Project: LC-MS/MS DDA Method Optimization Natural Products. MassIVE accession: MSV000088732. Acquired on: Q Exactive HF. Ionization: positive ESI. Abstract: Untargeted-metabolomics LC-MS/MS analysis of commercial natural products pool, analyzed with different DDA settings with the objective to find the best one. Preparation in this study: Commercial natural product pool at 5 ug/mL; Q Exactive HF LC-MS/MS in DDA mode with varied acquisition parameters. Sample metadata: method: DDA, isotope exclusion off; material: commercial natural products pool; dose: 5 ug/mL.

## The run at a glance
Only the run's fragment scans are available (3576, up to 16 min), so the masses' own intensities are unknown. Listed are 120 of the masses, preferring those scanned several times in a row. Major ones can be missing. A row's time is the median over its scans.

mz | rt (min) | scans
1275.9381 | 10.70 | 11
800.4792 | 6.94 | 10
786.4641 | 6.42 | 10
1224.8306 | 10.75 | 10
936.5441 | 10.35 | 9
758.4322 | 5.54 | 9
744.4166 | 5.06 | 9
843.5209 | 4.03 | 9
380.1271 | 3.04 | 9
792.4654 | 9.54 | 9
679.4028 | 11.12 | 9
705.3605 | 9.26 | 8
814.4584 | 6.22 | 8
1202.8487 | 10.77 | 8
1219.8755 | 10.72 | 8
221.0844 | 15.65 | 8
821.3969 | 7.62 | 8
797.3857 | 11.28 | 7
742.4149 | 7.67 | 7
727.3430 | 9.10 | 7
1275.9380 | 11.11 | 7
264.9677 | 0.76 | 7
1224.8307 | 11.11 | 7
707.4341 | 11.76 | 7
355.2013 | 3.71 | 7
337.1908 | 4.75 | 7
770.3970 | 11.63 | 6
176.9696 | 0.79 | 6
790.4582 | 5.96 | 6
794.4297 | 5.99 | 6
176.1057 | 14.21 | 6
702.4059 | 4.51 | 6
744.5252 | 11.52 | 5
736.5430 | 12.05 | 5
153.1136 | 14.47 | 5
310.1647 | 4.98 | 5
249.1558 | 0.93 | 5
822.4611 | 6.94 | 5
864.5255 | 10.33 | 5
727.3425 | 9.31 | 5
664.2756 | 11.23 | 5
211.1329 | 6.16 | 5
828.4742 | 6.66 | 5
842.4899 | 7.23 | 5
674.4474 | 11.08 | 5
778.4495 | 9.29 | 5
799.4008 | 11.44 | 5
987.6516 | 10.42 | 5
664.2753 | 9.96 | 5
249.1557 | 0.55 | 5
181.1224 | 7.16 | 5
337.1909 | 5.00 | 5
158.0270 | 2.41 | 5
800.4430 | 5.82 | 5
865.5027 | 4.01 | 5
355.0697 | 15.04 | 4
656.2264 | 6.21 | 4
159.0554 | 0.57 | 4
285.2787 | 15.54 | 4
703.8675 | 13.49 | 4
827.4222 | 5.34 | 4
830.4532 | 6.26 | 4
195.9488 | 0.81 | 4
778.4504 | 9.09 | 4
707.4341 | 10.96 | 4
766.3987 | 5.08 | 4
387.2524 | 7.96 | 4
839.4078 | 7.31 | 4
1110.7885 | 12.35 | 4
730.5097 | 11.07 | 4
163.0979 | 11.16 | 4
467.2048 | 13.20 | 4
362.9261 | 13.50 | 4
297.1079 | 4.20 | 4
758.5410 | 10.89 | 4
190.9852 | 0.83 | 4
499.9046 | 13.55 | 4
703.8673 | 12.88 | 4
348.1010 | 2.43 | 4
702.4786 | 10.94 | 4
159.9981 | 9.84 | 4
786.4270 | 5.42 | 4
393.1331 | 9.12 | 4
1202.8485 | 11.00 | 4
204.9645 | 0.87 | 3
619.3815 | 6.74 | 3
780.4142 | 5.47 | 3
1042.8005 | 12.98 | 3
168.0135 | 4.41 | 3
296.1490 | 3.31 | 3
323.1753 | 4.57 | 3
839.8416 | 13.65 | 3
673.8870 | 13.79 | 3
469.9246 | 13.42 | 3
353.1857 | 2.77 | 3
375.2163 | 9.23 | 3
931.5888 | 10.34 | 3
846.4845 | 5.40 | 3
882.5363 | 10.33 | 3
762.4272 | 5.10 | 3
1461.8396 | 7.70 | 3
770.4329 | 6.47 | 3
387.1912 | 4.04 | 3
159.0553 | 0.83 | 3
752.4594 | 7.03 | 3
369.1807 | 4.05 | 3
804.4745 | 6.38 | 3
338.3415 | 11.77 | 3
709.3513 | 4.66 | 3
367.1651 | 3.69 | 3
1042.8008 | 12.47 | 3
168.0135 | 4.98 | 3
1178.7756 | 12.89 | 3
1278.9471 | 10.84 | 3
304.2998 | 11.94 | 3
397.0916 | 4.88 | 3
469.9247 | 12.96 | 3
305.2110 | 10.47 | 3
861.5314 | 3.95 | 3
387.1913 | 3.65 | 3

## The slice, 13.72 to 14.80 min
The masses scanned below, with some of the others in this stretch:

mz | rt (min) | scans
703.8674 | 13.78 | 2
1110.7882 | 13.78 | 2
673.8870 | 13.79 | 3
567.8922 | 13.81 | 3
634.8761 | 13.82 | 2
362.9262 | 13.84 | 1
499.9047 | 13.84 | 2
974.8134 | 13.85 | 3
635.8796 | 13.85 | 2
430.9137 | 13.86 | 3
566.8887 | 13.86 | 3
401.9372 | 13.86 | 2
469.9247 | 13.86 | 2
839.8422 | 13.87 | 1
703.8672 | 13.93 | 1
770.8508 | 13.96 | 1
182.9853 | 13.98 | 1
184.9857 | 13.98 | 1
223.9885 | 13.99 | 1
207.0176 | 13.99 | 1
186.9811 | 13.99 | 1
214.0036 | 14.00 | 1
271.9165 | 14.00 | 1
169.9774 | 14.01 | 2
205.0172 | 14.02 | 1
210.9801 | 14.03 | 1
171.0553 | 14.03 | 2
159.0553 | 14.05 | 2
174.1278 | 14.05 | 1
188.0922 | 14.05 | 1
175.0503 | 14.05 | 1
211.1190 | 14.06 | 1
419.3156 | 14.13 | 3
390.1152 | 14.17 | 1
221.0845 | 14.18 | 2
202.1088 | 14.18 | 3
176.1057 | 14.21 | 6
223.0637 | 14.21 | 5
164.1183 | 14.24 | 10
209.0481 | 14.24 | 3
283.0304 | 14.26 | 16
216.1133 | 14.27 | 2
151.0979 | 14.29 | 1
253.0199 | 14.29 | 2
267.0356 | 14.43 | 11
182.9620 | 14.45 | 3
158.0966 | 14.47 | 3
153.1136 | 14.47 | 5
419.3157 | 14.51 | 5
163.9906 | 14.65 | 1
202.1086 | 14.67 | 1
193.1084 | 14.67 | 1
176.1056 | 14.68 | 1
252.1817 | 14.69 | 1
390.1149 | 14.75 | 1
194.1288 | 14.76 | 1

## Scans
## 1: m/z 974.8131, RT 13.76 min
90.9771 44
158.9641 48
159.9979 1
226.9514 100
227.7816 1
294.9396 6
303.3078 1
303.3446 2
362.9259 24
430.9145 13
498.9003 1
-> Likely salt cluster ion.

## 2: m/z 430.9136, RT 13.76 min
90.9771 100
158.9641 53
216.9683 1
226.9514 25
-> Likely salt cluster ion.

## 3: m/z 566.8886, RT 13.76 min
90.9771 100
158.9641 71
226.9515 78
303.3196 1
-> Likely salt cluster ion.

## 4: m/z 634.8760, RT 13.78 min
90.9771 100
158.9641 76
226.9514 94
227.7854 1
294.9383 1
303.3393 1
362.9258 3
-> Likely salt cluster ion.

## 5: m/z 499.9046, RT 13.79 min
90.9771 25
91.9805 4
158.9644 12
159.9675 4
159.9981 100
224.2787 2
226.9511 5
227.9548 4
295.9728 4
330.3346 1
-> Likely inorganic or metal-containing ion.

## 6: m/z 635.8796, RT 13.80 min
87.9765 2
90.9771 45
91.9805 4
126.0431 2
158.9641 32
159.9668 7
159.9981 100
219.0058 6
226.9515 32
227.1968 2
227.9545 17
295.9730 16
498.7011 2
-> Likely inorganic or metal-containing ion.

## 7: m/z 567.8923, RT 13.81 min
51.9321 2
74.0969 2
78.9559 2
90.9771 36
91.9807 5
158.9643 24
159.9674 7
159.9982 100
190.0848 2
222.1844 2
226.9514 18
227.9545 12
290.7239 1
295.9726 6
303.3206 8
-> Likely inorganic or metal-containing ion.

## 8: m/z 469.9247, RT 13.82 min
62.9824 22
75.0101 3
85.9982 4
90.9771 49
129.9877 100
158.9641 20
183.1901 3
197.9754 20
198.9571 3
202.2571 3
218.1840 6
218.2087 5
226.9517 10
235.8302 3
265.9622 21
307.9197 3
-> Likely inorganic or metal-containing ion.

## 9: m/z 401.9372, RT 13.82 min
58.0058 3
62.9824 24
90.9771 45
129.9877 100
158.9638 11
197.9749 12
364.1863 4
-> Likely inorganic or metal-containing ion.

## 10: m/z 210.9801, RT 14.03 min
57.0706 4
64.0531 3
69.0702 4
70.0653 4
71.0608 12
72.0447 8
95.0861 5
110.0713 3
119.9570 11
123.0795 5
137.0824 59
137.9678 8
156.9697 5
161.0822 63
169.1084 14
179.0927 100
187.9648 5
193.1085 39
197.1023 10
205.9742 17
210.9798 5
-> Unknown.

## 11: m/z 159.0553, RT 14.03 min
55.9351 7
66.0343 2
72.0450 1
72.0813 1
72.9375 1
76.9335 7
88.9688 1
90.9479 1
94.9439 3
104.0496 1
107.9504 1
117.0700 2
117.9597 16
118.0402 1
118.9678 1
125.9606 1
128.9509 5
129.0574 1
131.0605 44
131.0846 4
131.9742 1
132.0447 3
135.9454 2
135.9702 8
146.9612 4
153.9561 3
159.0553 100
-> Losses from the precursor: CO to 131.0605. By mass alone: 131.0605 C8H7N2+.

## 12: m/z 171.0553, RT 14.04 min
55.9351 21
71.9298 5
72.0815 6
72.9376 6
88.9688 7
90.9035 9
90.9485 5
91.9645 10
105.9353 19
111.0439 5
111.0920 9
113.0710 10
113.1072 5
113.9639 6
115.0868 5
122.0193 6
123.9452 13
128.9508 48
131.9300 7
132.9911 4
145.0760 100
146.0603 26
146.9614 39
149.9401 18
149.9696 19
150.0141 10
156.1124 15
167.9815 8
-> Unknown.

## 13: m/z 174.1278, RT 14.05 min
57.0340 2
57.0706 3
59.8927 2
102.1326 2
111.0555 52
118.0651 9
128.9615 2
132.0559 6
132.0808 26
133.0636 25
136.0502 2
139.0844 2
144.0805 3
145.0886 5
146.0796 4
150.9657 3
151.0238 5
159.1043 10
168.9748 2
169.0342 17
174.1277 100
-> Ion formula C12H16N+; adduct and structure open. This scan alone may not settle the call.

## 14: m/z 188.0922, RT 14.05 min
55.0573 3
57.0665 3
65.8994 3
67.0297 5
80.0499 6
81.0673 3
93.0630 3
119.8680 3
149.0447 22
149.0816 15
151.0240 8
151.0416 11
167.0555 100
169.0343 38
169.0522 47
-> Likely siloxane background ion.

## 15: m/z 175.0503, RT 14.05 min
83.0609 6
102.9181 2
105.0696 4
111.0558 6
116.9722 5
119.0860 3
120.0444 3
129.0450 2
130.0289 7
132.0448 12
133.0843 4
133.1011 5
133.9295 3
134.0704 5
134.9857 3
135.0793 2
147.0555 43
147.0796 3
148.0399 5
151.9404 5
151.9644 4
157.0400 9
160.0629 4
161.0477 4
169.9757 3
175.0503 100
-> Ion formula probably C9H7N2O2+. This spectrum alone may not be enough to confirm it.
Candidates for C9H6N2O2 [M+H]+, with the chance of each: Toluene diisocyanate, Cc1ccc(N=C=O)cc1N=C=O, p=53%; toluene 2,6-diisocyanate, Cc1c(N=C=O)cccc1N=C=O, p=8%; something else, p=39%
Peaks: m/z 175.0503 C9H7N2O2+ precursor; m/z 157.0400 C9H5N2O+ (loss of H2O); m/z 148.0399 C8H6NO2+ (loss of HCN); m/z 147.0555 C8H7N2O+ (loss of CO); m/z 132.0448 C8H6NO+ (loss of HNCO); m/z 129.0450 C8H5N2+ (loss of CH2O2); m/z 120.0444 C7H6NO+ (loss of C2HNO)

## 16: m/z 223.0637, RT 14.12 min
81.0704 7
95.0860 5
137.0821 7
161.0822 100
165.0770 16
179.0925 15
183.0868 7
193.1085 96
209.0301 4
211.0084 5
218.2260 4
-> Likely metal adduct ion. This scan alone may not settle the call.

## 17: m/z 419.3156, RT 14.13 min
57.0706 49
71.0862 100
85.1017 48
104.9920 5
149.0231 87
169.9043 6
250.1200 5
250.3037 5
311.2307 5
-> Likely formula C26H42O4 ([M+H]+, ion C26H43O4+).
Peaks: m/z 149.0231 C8H5O3+; m/z 85.1017 C6H13+; m/z 71.0862 C5H11+; m/z 57.0706 C4H9+

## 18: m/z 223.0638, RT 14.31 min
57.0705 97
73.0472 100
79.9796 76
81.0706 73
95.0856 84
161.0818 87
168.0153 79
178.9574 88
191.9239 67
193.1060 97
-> Likely inorganic or metal-containing ion. This scan alone may not settle the call.

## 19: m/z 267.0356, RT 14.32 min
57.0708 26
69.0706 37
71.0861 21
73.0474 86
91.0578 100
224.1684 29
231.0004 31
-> Likely metal adduct ion. This scan alone may not settle the call.

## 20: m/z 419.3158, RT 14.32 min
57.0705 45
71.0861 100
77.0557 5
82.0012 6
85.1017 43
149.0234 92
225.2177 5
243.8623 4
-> Likely formula C26H42O4 ([M+H]+, ion C26H43O4+).
Peaks: m/z 149.0234 C8H5O3+; m/z 85.1017 C6H13+; m/z 71.0861 C5H11+; m/z 57.0705 C4H9+

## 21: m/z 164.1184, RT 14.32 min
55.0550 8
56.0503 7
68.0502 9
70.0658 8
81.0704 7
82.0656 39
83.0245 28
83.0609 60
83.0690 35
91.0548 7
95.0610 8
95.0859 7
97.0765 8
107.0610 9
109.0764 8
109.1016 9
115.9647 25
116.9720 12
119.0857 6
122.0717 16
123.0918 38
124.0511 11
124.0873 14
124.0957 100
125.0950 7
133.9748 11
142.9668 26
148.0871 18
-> Ion formula probably C9H14N3+. Some main peaks are unassigned, so the spectrum may be mixed.

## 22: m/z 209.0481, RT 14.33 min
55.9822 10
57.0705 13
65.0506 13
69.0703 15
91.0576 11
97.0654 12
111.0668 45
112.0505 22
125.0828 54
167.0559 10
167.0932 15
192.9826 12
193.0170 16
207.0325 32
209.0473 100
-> Likely metal adduct ion. This scan alone may not settle the call.

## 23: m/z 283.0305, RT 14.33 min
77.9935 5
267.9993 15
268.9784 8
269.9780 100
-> Likely inorganic or metal-containing ion. This scan alone may not settle the call.

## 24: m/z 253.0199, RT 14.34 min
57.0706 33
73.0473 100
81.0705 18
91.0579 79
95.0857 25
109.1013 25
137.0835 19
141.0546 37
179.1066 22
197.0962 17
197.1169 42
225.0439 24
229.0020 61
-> Likely siloxane background ion. This scan alone may not settle the call.

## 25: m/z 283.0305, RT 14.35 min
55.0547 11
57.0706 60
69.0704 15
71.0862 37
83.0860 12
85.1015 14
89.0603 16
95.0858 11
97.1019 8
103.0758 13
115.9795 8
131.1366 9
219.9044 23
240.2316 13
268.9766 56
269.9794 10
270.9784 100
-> Likely inorganic or metal-containing ion. This scan alone may not settle the call.

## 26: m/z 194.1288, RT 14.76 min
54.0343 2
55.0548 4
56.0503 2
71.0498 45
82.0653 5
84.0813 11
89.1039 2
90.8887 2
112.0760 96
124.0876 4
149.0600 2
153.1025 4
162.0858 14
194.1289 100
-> Likely formula C10H15N3O ([M+H]+, ion C10H16N3O+).
Peaks: m/z 194.1289 C10H16N3O+ precursor; m/z 112.0760 C6H10NO+ (loss of C4H6N2); m/z 84.0813 C5H10N+; m/z 82.0653 C5H8N+; m/z 71.0498 C4H7O+; m/z 55.0548 C4H7+

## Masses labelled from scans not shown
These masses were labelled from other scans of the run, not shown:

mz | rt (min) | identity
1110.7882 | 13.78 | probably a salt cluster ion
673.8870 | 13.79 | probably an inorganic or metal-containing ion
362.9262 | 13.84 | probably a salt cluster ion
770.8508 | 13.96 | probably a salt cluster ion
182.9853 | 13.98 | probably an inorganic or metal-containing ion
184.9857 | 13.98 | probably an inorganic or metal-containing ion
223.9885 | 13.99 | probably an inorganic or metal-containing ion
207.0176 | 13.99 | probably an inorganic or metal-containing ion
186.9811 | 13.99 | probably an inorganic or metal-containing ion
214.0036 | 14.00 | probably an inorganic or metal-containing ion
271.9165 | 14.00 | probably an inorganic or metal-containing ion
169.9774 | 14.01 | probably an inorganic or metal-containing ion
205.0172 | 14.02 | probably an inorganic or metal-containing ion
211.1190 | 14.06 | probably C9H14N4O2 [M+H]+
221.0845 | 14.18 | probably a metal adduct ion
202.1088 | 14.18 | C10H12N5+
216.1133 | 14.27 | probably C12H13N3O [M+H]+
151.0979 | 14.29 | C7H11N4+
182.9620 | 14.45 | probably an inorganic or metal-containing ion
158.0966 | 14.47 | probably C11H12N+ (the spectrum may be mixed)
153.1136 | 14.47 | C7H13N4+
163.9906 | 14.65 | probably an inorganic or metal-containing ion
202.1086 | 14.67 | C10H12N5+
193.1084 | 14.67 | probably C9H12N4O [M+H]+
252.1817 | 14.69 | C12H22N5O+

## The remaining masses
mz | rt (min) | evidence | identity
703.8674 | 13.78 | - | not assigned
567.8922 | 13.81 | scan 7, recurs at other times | probably an inorganic or metal-containing ion (perhaps background, or a peak's tail)
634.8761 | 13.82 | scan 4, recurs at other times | probably a salt cluster ion (perhaps background, or a peak's tail)
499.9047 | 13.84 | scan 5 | probably an inorganic or metal-containing ion
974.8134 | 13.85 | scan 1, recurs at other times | probably a salt cluster ion (perhaps background, or a peak's tail)
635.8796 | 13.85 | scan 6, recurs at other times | probably an inorganic or metal-containing ion (perhaps background, or a peak's tail)
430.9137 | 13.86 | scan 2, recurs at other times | probably a salt cluster ion (perhaps background, or a peak's tail)
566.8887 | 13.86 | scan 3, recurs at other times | probably a salt cluster ion (perhaps background, or a peak's tail)
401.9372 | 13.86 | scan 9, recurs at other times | probably an inorganic or metal-containing ion (perhaps background, or a peak's tail)
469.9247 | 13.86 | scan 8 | probably an inorganic or metal-containing ion
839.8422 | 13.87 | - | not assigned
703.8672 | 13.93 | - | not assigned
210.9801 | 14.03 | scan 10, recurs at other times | not assigned (perhaps background, or a peak's tail)
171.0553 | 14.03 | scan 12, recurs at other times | not assigned (perhaps background, or a peak's tail)
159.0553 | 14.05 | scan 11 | not assigned
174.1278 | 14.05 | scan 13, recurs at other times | probably C12H16N+ (perhaps background, or a peak's tail)
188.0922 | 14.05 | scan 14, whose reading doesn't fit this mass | not assigned
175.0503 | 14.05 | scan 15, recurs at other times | tentatively C9H7N2O2+ (perhaps background, or a peak's tail)
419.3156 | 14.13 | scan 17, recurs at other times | probably C26H42O4 [M+H]+ (perhaps background, or a peak's tail)
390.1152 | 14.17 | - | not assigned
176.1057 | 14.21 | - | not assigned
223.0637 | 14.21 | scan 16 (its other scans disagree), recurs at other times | probably a metal adduct ion (perhaps background, or a peak's tail)
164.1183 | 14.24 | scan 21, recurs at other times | tentatively C9H14N3+ (the spectrum may be mixed) (perhaps background, or a peak's tail)
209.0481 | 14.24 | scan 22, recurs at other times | probably a metal adduct ion (perhaps background, or a peak's tail)
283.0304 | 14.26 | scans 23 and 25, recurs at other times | probably an inorganic or metal-containing ion (perhaps background, or a peak's tail)
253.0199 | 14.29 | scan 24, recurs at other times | probably a siloxane background ion (perhaps background, or a peak's tail)
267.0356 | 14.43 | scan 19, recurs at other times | probably a metal adduct ion (perhaps background, or a peak's tail)
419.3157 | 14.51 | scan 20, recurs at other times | probably C26H42O4 [M+H]+ (perhaps background, or a peak's tail)
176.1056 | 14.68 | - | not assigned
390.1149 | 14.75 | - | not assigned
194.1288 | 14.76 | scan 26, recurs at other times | probably C10H15N3O [M+H]+ (perhaps background, or a peak's tail)